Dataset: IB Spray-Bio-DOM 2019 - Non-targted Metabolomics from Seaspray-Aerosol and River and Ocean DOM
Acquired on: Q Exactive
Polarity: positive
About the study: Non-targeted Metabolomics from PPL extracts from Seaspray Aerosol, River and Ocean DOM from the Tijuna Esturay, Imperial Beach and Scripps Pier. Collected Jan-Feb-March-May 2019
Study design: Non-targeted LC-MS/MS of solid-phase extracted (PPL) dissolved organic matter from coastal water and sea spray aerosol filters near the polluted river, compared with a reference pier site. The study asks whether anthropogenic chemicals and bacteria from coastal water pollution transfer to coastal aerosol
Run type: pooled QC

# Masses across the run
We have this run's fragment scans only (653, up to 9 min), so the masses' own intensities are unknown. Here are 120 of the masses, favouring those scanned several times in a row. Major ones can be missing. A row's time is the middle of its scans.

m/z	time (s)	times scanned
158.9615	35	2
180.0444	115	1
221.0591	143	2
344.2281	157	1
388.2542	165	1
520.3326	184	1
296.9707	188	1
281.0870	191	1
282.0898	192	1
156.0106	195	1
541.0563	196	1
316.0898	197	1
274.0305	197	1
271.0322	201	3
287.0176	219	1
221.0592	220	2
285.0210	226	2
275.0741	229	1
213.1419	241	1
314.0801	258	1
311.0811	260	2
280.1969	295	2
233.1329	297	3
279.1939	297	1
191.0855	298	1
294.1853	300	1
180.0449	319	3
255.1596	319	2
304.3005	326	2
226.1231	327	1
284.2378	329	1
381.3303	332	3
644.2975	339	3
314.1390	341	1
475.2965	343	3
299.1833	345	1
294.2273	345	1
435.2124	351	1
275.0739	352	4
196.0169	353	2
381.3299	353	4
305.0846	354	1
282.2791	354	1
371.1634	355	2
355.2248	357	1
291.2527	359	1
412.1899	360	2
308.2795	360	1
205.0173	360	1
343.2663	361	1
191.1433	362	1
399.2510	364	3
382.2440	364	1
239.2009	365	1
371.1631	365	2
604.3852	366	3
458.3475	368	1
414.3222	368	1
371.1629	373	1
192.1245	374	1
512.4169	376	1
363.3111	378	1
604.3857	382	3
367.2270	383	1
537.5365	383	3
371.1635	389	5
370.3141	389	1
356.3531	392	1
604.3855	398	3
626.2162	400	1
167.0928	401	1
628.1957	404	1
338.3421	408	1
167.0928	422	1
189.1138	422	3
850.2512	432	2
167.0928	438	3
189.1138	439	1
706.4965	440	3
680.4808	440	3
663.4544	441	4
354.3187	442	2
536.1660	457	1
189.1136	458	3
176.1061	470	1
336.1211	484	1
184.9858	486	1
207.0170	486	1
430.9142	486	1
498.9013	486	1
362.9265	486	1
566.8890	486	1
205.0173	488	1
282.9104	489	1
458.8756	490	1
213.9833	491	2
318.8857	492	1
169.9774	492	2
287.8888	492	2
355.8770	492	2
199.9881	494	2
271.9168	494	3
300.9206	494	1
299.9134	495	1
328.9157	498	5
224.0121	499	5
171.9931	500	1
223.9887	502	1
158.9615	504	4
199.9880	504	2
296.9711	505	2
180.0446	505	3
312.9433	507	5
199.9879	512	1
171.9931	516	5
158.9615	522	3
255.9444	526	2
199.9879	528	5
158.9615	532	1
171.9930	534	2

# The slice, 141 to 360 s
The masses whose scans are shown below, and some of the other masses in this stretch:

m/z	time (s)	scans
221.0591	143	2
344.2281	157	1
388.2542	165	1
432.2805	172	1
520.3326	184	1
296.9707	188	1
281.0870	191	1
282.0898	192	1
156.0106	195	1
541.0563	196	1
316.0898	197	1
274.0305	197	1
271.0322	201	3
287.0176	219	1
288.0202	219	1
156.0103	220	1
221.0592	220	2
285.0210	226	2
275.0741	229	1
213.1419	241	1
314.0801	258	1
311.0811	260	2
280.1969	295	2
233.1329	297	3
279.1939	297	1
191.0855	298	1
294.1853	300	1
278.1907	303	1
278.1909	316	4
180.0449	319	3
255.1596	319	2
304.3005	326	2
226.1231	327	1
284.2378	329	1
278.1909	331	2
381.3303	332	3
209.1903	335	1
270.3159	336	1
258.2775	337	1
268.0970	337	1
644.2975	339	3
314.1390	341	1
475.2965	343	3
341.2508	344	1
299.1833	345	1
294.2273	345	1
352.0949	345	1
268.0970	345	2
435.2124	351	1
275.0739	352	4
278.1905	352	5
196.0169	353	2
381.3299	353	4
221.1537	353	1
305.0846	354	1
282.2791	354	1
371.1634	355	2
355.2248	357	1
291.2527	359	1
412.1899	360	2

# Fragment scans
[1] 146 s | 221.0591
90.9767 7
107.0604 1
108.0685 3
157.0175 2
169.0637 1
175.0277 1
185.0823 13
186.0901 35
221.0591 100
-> C10H10ClN4+; most likely C10H9ClN4 as [M+H]+. No structure assigned.
Candidates for C10H9ClN4 [M+H]+, with the chance of each: 0.17 4-N-(6-chloropyridazin-3-yl)benzene-1,4-diamine, Nc1ccc(Nc2ccc(Cl)nn2)cc1 | 0.04 4-N-(5-chloropyrimidin-2-yl)benzene-1,4-diamine, Nc1ccc(Nc2ncc(Cl)cn2)cc1 | 0.03 Nc1ccc(Nc2nccc(Cl)n2)cc1 (in silico) | 0.76 none of these
Peaks: m/z 221.0591 C10H10ClN4+ (precursor) | m/z 186.0901 C10H10N4+• | m/z 185.0823 C10H9N4+ loss of HCl

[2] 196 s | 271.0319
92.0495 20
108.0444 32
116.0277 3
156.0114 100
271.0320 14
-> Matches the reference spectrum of sulfamethizole. Formula C9H10N4O2S2, ion [M+H]+, structure Cc1nnc(NS(=O)(=O)c2ccc(N)cc2)s1.
Peaks: m/z 271.0320 C9H11N4O2S2+ (precursor) | m/z 156.0114 C6H6NO2S+ (*S(=O)(=O)c1ccc(N)cc1) | m/z 116.0277 C3H6N3S+ | m/z 108.0444 C6H6NO+ | m/z 92.0495 C6H6N+ (*c1ccc(N)cc1)

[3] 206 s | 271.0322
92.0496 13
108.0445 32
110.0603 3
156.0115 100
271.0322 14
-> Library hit: sulfamethizole; C9H10N4O2S2; [M+H]+; Cc1nnc(NS(=O)(=O)c2ccc(N)cc2)s1. No standard was run, so an isomer is possible. (Benzenoids > Benzene and substituted derivatives).
Peaks: m/z 271.0322 C9H11N4O2S2+ (precursor) | m/z 156.0115 C6H6NO2S+ (*S(=O)(=O)c1ccc(N)cc1) | m/z 110.0603 C6H8NO+ | m/z 108.0445 C6H6NO+ | m/z 92.0496 C6H6N+ (*c1ccc(N)cc1)

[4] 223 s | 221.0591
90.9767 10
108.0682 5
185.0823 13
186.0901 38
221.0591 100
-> C10H10ClN4+; most likely C10H9ClN4 as [M+H]+. No structure assigned.
Candidates for C10H9ClN4 [M+H]+, with the chance of each: 0.15 4-N-(6-chloropyridazin-3-yl)benzene-1,4-diamine, Nc1ccc(Nc2ccc(Cl)nn2)cc1 | 0.04 4-N-(5-chloropyrimidin-2-yl)benzene-1,4-diamine, Nc1ccc(Nc2ncc(Cl)cn2)cc1 | 0.03 Nc1ccc(Nc2nccc(Cl)n2)cc1 (in silico) | 0.78 none of these
Peaks: m/z 221.0591 C10H10ClN4+ (precursor) | m/z 186.0901 C10H10N4+• | m/z 185.0823 C10H9N4+ loss of HCl | m/z 108.0682 C6H8N2+•

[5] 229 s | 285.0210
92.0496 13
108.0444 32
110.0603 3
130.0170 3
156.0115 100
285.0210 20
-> Sulfachloropyridazine, C10H9ClN4O2S, [M+H]+, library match (level 2). SMILES Nc1ccc(S(=O)(=O)Nc2ccc(Cl)nn2)cc1.
Peaks: m/z 285.0210 C10H10ClN4O2S+ (precursor) | m/z 156.0115 C6H6NO2S+ (*S(=O)(=O)c1ccc(N)cc1) | m/z 130.0170 C4H5ClN3+ (*Nc1ccc(Cl)nn1) | m/z 110.0603 C6H8NO+ | m/z 108.0444 C6H6NO+ | m/z 92.0496 C6H6N+ (*c1ccc(N)cc1)

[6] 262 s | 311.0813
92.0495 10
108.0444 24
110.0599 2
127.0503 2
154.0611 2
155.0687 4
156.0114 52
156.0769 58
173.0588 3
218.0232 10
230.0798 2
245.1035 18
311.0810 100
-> Neutral formula C12H14N4O4S ([M+H]+); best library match Sulfadimethoxine, SMILES COc1cc(NS(=O)(=O)c2ccc(N)cc2)nc(OC)n1. Compound class: Benzene and substituted derivatives.
Peaks: m/z 311.0810 C12H15N4O4S+ (precursor) | m/z 245.1035 C12H13N4O2+ loss of H2O2S | m/z 218.0232 C6H8N3O4S+ (*S(=O)(=O)Nc1cc(OC)nc(OC)n1) | m/z 156.0769 C6H10N3O2+ (*Nc1cc(OC)nc(OC)n1) | m/z 156.0114 C6H6NO2S+ (*S(=O)(=O)c1ccc(N)cc1) | m/z 154.0611 C6H8N3O2+ (*Nc1cc(OC)nc(OC)n1) | m/z 127.0503 C5H7N2O2+ | m/z 110.0599 C6H8NO+ | m/z 108.0444 C6H6NO+ | m/z 92.0495 C6H6N+ (*c1ccc(N)cc1)

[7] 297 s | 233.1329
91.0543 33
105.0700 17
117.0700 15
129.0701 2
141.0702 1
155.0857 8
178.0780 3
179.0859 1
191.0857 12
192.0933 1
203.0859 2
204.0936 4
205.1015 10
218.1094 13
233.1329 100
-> Ion formula C18H17+; adduct and structure open. May be an in-source fragment.
Peaks: m/z 233.1329 C18H17+ (precursor) | m/z 218.1094 C17H14+• | m/z 205.1015 C16H13+ loss of C2H4 | m/z 204.0936 C16H12+• | m/z 203.0859 C16H11+ loss of C2H6 | m/z 191.0857 C15H11+ loss of C3H6 | m/z 155.0857 C12H11+ loss of C6H6 | m/z 129.0701 C10H9+ | m/z 117.0700 C9H9+ | m/z 105.0700 C8H9+ | m/z 91.0543 C7H7+

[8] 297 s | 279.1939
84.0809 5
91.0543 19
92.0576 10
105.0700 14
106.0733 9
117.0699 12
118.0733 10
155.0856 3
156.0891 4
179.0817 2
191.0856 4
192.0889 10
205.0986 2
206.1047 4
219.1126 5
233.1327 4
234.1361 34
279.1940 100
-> Ion formula C20H24N+; adduct and structure open. The selected precursor is its M+1 isotope peak.

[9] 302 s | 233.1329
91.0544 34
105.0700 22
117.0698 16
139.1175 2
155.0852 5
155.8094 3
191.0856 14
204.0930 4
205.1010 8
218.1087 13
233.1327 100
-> Ion formula C18H17+; adduct and structure open. May be an in-source fragment.
Peaks: m/z 233.1327 C18H17+ (precursor) | m/z 218.1087 C17H14+• | m/z 205.1010 C16H13+ loss of C2H4 | m/z 204.0930 C16H12+• | m/z 191.0856 C15H11+ loss of C3H6 | m/z 155.0852 C12H11+ loss of C6H6 | m/z 117.0698 C9H9+ | m/z 105.0700 C8H9+ | m/z 91.0544 C7H7+

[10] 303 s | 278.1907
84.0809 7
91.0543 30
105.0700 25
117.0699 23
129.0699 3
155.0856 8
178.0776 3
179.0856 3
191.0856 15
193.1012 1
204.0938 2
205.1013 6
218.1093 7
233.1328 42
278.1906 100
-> [M+H]+ of Amitriptyline (C20H23N); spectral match. CN(C)CCC=C1c2ccccc2CCc2ccccc21 Isomers are not excluded.
Peaks: m/z 278.1906 C20H24N+ (precursor) | m/z 233.1328 C18H17+ loss of C2H7N | m/z 218.1093 C17H14+• | m/z 205.1013 C16H13+ (*C=C1c2ccccc2CCc2ccccc21) | m/z 193.1012 C15H13+ loss of C5H11N | m/z 191.0856 C15H11+ loss of C5H13N | m/z 179.0856 C14H11+ loss of C6H13N | m/z 155.0856 C12H11+ | m/z 129.0699 C10H9+ | m/z 117.0699 C9H9+ | m/z 105.0700 C8H9+ | m/z 91.0543 C7H7+ benzyl/tropylium | m/z 84.0809 C5H10N+

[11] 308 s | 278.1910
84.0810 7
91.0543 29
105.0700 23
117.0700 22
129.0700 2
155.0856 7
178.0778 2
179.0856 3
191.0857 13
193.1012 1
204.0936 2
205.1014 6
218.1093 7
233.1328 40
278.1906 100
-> Level 2: Amitriptyline | C20H23N | [M+H]+ | c1ccc2c(c1)CCc1ccccc1C2=CCCN(C)C. (Dibenzocycloheptenes).
Peaks: m/z 278.1906 C20H24N+ (precursor) | m/z 233.1328 C18H17+ loss of C2H7N | m/z 218.1093 C17H14+• | m/z 205.1014 C16H13+ (*C=C1c2ccccc2CCc2ccccc21) | m/z 193.1012 C15H13+ loss of C5H11N | m/z 191.0857 C15H11+ loss of C5H13N | m/z 179.0856 C14H11+ loss of C6H13N | m/z 155.0856 C12H11+ | m/z 129.0700 C10H9+ | m/z 117.0700 C9H9+ | m/z 105.0700 C8H9+ | m/z 91.0543 C7H7+ benzyl/tropylium | m/z 84.0810 C5H10N+

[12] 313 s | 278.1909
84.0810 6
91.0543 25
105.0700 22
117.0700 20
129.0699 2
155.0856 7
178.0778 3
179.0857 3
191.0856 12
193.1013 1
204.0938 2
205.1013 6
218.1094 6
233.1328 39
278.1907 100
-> C20H23N, seen as [M+H]+. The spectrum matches Amitriptyline, CN(C)CCC=C1c2ccccc2CCc2ccccc21 (MSI level 2). Stereochemistry is not determined. (Benzenoids > Dibenzocycloheptenes).
Peaks: m/z 278.1907 C20H24N+ (precursor) | m/z 233.1328 C18H17+ loss of C2H7N | m/z 218.1094 C17H14+• | m/z 205.1013 C16H13+ (*C=C1c2ccccc2CCc2ccccc21) | m/z 193.1013 C15H13+ loss of C5H11N | m/z 191.0856 C15H11+ loss of C5H13N | m/z 179.0857 C14H11+ loss of C6H13N | m/z 155.0856 C12H11+ | m/z 129.0699 C10H9+ | m/z 117.0700 C9H9+ | m/z 105.0700 C8H9+ | m/z 91.0543 C7H7+ benzyl/tropylium | m/z 84.0810 C5H10N+

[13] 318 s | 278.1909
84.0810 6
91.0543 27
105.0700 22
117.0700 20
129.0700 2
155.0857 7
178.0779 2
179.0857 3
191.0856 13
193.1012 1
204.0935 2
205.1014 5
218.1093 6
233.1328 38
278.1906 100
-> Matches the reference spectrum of Amitriptyline. Formula C20H23N, ion [M+H]+, structure CN(C)CCC=C1c2ccccc2CCc2ccccc21. A positional isomer or stereoisomer could give the same spectrum. (Benzenoids > Dibenzocycloheptenes).
Peaks: m/z 278.1906 C20H24N+ (precursor) | m/z 233.1328 C18H17+ loss of C2H7N | m/z 218.1093 C17H14+• | m/z 205.1014 C16H13+ (*C=C1c2ccccc2CCc2ccccc21) | m/z 193.1012 C15H13+ loss of C5H11N | m/z 191.0856 C15H11+ loss of C5H13N | m/z 179.0857 C14H11+ loss of C6H13N | m/z 155.0857 C12H11+ | m/z 129.0700 C10H9+ | m/z 117.0700 C9H9+ | m/z 105.0700 C8H9+ | m/z 91.0543 C7H7+ benzyl/tropylium | m/z 84.0810 C5H10N+

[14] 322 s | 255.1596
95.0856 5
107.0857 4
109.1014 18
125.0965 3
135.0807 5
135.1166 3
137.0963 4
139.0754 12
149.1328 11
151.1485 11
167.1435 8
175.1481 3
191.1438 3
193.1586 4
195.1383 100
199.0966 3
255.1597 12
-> Ion formula C14H23O4+; adduct and structure open.
Peaks: m/z 255.1597 C14H23O4+ (precursor) | m/z 195.1383 C12H19O2+ loss of C2H4O2 | m/z 167.1435 C11H19O+ loss of C3H4O3 | m/z 151.1485 C11H19+ | m/z 149.1328 C11H17+ | m/z 139.0754 C8H11O2+ | m/z 137.0963 C9H13O+ | m/z 135.0807 C9H11O+ | m/z 109.1014 C8H13+ | m/z 95.0856 C7H11+

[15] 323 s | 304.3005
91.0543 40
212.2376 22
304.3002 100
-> Benzododecinium, CCCCCCCCCCCC[N+](C)(C)Cc1ccccc1 or a close isomer (C21H38N, [M]+). Class: Benzene and substituted derivatives.
Peaks: m/z 304.3002 C21H38N+ (precursor) | m/z 212.2376 C14H30N+ loss of C7H8 | m/z 91.0543 C7H7+

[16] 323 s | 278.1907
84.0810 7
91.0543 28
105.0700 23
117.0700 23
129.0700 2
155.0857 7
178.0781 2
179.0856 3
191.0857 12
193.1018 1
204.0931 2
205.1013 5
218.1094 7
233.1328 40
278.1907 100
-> Level 2: Amitriptyline | C20H23N | [M+H]+ | CN(C)CCC=C1c2ccccc2CCc2ccccc21 Regioisomers cannot be ruled out by MS2.
Peaks: m/z 278.1907 C20H24N+ (precursor) | m/z 233.1328 C18H17+ loss of C2H7N | m/z 218.1094 C17H14+• | m/z 205.1013 C16H13+ (*C=C1c2ccccc2CCc2ccccc21) | m/z 193.1018 C15H13+ loss of C5H11N | m/z 191.0857 C15H11+ loss of C5H13N | m/z 179.0856 C14H11+ loss of C6H13N | m/z 155.0857 C12H11+ | m/z 129.0700 C10H9+ | m/z 117.0700 C9H9+ | m/z 105.0700 C8H9+ | m/z 91.0543 C7H7+ benzyl/tropylium | m/z 84.0810 C5H10N+

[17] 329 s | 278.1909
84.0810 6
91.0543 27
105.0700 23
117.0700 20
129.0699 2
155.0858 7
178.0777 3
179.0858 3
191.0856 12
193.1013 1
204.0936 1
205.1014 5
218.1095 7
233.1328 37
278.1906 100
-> Neutral formula C20H23N ([M+H]+); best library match Amitriptyline, SMILES CN(C)CCC=C1c2ccccc2CCc2ccccc21.
Peaks: m/z 278.1906 C20H24N+ (precursor) | m/z 233.1328 C18H17+ loss of C2H7N | m/z 218.1095 C17H14+• | m/z 205.1014 C16H13+ (*C=C1c2ccccc2CCc2ccccc21) | m/z 193.1013 C15H13+ loss of C5H11N | m/z 191.0856 C15H11+ loss of C5H13N | m/z 179.0858 C14H11+ loss of C6H13N | m/z 155.0858 C12H11+ | m/z 129.0699 C10H9+ | m/z 117.0700 C9H9+ | m/z 105.0700 C8H9+ | m/z 91.0543 C7H7+ benzyl/tropylium | m/z 84.0810 C5H10N+

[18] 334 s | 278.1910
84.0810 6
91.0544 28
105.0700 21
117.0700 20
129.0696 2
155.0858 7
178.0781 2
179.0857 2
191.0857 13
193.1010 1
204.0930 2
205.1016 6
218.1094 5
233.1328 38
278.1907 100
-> C20H23N, seen as [M+H]+. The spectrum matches Amitriptyline, CN(C)CCC=C1c2ccccc2CCc2ccccc21 (MSI level 2). Regioisomers cannot be ruled out by MS2.
Peaks: m/z 278.1907 C20H24N+ (precursor) | m/z 233.1328 C18H17+ loss of C2H7N | m/z 218.1094 C17H14+• | m/z 205.1016 C16H13+ (*C=C1c2ccccc2CCc2ccccc21) | m/z 193.1010 C15H13+ loss of C5H11N | m/z 191.0857 C15H11+ loss of C5H13N | m/z 179.0857 C14H11+ loss of C6H13N | m/z 155.0858 C12H11+ | m/z 129.0696 C10H9+ | m/z 117.0700 C9H9+ | m/z 105.0700 C8H9+ | m/z 91.0544 C7H7+ benzyl/tropylium | m/z 84.0810 C5H10N+

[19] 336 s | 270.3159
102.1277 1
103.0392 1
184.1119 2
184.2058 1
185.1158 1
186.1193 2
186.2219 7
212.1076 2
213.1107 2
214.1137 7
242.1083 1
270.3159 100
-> By mass alone: 102.1277 C6H16N+.

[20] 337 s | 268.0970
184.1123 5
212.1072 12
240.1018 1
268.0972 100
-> Ion formula C16H14NO3+; adduct and structure open. Class: Coumarins and derivatives.
Peaks: m/z 268.0972 C16H14NO3+ (precursor) | m/z 240.1018 C15H14NO2+ loss of CO | m/z 212.1072 C14H14NO+ loss of C2O2 | m/z 184.1123 C13H14N+ loss of C3O3

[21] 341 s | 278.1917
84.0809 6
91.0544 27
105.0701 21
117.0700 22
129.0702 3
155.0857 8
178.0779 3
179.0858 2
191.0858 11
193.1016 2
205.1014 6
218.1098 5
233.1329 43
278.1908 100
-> Neutral formula C20H23N ([M+H]+); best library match Amitriptyline, SMILES CN(C)CCC=C1c2ccccc2CCc2ccccc21.
Peaks: m/z 278.1908 C20H24N+ (precursor) | m/z 233.1329 C18H17+ loss of C2H7N | m/z 218.1098 C17H14+• | m/z 205.1014 C16H13+ (*C=C1c2ccccc2CCc2ccccc21) | m/z 193.1016 C15H13+ loss of C5H11N | m/z 191.0858 C15H11+ loss of C5H13N | m/z 179.0858 C14H11+ loss of C6H13N | m/z 155.0857 C12H11+ | m/z 129.0702 C10H9+ | m/z 117.0700 C9H9+ | m/z 105.0701 C8H9+ | m/z 91.0544 C7H7+ benzyl/tropylium | m/z 84.0809 C5H10N+

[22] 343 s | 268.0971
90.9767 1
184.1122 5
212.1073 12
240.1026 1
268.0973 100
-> Ion formula C16H14NO3+; adduct and structure open. Class: Coumarins and derivatives.
Peaks: m/z 268.0973 C16H14NO3+ (precursor) | m/z 240.1026 C15H14NO2+ loss of CO | m/z 212.1073 C14H14NO+ loss of C2O2 | m/z 184.1122 C13H14N+ loss of C3O3

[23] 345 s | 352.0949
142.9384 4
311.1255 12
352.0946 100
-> Tentative composition C18H19KNO4+. Another ion of the same compound would help confirm this.

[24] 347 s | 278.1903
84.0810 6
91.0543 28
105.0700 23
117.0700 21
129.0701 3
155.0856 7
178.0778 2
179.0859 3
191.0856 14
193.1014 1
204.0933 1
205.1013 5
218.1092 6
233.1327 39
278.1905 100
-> Putatively Amitriptyline (C20H23N, [M+H]+): CN(C)CCC=C1c2ccccc2CCc2ccccc21. Class: Dibenzocycloheptenes.
Peaks: m/z 278.1905 C20H24N+ (precursor) | m/z 233.1327 C18H17+ loss of C2H7N | m/z 218.1092 C17H14+• | m/z 205.1013 C16H13+ (*C=C1c2ccccc2CCc2ccccc21) | m/z 193.1014 C15H13+ loss of C5H11N | m/z 191.0856 C15H11+ loss of C5H13N | m/z 179.0859 C14H11+ loss of C6H13N | m/z 155.0856 C12H11+ | m/z 129.0701 C10H9+ | m/z 117.0700 C9H9+ | m/z 105.0700 C8H9+ | m/z 91.0543 C7H7+ benzyl/tropylium | m/z 84.0810 C5H10N+

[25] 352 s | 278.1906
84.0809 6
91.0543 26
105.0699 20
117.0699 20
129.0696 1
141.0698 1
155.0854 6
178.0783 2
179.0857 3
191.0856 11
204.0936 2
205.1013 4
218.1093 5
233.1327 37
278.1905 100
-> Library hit: Amitriptyline; C20H23N; [M+H]+; CN(C)CCC=C1c2ccccc2CCc2ccccc21. Regioisomers cannot be ruled out by MS2.
Peaks: m/z 278.1905 C20H24N+ (precursor) | m/z 233.1327 C18H17+ loss of C2H7N | m/z 218.1093 C17H14+• | m/z 205.1013 C16H13+ (*C=C1c2ccccc2CCc2ccccc21) | m/z 191.0856 C15H11+ loss of C5H13N | m/z 179.0857 C14H11+ loss of C6H13N | m/z 155.0854 C12H11+ | m/z 141.0698 C11H9+ | m/z 129.0696 C10H9+ | m/z 117.0699 C9H9+ | m/z 105.0699 C8H9+ | m/z 91.0543 C7H7+ benzyl/tropylium | m/z 84.0809 C5H10N+

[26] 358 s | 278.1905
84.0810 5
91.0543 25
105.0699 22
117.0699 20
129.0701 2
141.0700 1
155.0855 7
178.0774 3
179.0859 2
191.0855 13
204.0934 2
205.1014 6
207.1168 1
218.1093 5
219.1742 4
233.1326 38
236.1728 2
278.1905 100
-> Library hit: Amitriptyline; C20H23N; [M+H]+; CN(C)CCC=C1c2ccccc2CCc2ccccc21.
Peaks: m/z 278.1905 C20H24N+ (precursor) | m/z 233.1326 C18H17+ loss of C2H7N | m/z 218.1093 C17H14+• | m/z 207.1168 C16H15+ (*C=C1c2ccccc2CCc2ccccc21) | m/z 205.1014 C16H13+ (*C=C1c2ccccc2CCc2ccccc21) | m/z 191.0855 C15H11+ loss of C5H13N | m/z 179.0859 C14H11+ loss of C6H13N | m/z 155.0855 C12H11+ | m/z 141.0700 C11H9+ | m/z 129.0701 C10H9+ | m/z 117.0699 C9H9+ | m/z 105.0699 C8H9+ | m/z 91.0543 C7H7+ benzyl/tropylium | m/z 84.0810 C5H10N+

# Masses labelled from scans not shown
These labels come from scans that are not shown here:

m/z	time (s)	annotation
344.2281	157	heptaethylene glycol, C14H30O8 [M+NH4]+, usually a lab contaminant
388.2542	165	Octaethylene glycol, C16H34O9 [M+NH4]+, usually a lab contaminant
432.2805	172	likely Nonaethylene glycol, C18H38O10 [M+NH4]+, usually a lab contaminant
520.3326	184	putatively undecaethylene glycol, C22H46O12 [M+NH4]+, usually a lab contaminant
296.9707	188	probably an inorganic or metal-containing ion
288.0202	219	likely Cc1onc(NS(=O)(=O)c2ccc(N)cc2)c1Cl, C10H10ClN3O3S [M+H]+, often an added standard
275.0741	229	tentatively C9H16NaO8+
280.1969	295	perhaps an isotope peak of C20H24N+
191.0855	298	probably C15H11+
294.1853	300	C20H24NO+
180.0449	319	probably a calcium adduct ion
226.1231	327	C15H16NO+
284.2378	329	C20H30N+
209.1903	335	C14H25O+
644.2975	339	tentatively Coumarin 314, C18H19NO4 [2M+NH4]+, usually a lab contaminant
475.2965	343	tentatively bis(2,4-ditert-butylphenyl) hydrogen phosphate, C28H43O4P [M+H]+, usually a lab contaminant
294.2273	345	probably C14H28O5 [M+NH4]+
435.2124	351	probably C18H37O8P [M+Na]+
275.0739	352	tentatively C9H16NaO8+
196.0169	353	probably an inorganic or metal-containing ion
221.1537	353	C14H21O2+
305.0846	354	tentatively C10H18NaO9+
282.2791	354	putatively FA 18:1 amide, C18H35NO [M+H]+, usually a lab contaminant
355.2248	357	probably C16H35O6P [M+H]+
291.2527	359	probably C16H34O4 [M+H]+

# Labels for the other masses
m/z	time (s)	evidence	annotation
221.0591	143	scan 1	probably C10H9ClN4 [M+H]+
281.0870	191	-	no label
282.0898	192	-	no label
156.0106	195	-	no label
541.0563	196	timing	probably [2M+H]+ of the molecule that gives 271.0322 (putatively sulfamethizole), often an added standard
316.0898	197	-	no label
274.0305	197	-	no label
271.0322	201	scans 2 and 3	putatively sulfamethizole, C9H10N4O2S2 [M+H]+, often an added standard
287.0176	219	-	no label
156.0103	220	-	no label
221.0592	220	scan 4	probably C10H9ClN4 [M+H]+
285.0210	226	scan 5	putatively Sulfachloropyridazine, C10H9ClN4O2S [M+H]+, often an added standard
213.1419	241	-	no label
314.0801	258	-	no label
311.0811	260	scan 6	putatively Sulfadimethoxine, C12H14N4O4S [M+H]+, often an added standard
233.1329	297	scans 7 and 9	C18H17+
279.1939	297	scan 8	perhaps an isotope peak of C20H24N+
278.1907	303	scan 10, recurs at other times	putatively Amitriptyline, C20H23N [M+H]+ (perhaps background, or a peak's tail)
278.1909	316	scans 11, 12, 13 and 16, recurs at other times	putatively Amitriptyline, C20H23N [M+H]+ (perhaps background, or a peak's tail)
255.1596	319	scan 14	C14H23O4+
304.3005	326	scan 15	Benzododecinium or an isomer, C21H38N [M]+, usually a lab contaminant
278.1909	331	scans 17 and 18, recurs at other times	putatively Amitriptyline, C20H23N [M+H]+ (perhaps background, or a peak's tail)
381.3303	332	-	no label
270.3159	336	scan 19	no label
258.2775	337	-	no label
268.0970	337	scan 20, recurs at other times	C16H14NO3+ (perhaps background, or a peak's tail)
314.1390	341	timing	probably [M+H]+ of the molecule that gives 644.2975 (tentatively Coumarin 314), usually a lab contaminant
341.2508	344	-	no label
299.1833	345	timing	probably [M+Na]+ of the molecule that gives 294.2273 (C14H28O5)
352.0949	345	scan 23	tentatively C18H19KNO4+
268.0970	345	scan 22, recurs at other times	C16H14NO3+ (perhaps background, or a peak's tail)
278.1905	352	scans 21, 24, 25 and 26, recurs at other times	putatively Amitriptyline, C20H23N [M+H]+ (perhaps background, or a peak's tail)
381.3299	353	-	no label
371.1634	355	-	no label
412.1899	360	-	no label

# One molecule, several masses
- At 201 s, 2 masses probably come from one molecule, putatively sulfamethizole (C9H10N4O2S2), often an added standard: 271.0322 [M+H]+ and 541.0563 [2M+H]+.
- At 339 s, 2 masses probably come from one molecule, tentatively Coumarin 314 (C18H19NO4), usually a lab contaminant: 644.2975 [2M+NH4]+ and 314.1390 [M+H]+.
- At 345 s, 2 masses probably come from one molecule, C14H28O5: 294.2273 [M+NH4]+ and 299.1833 [M+Na]+.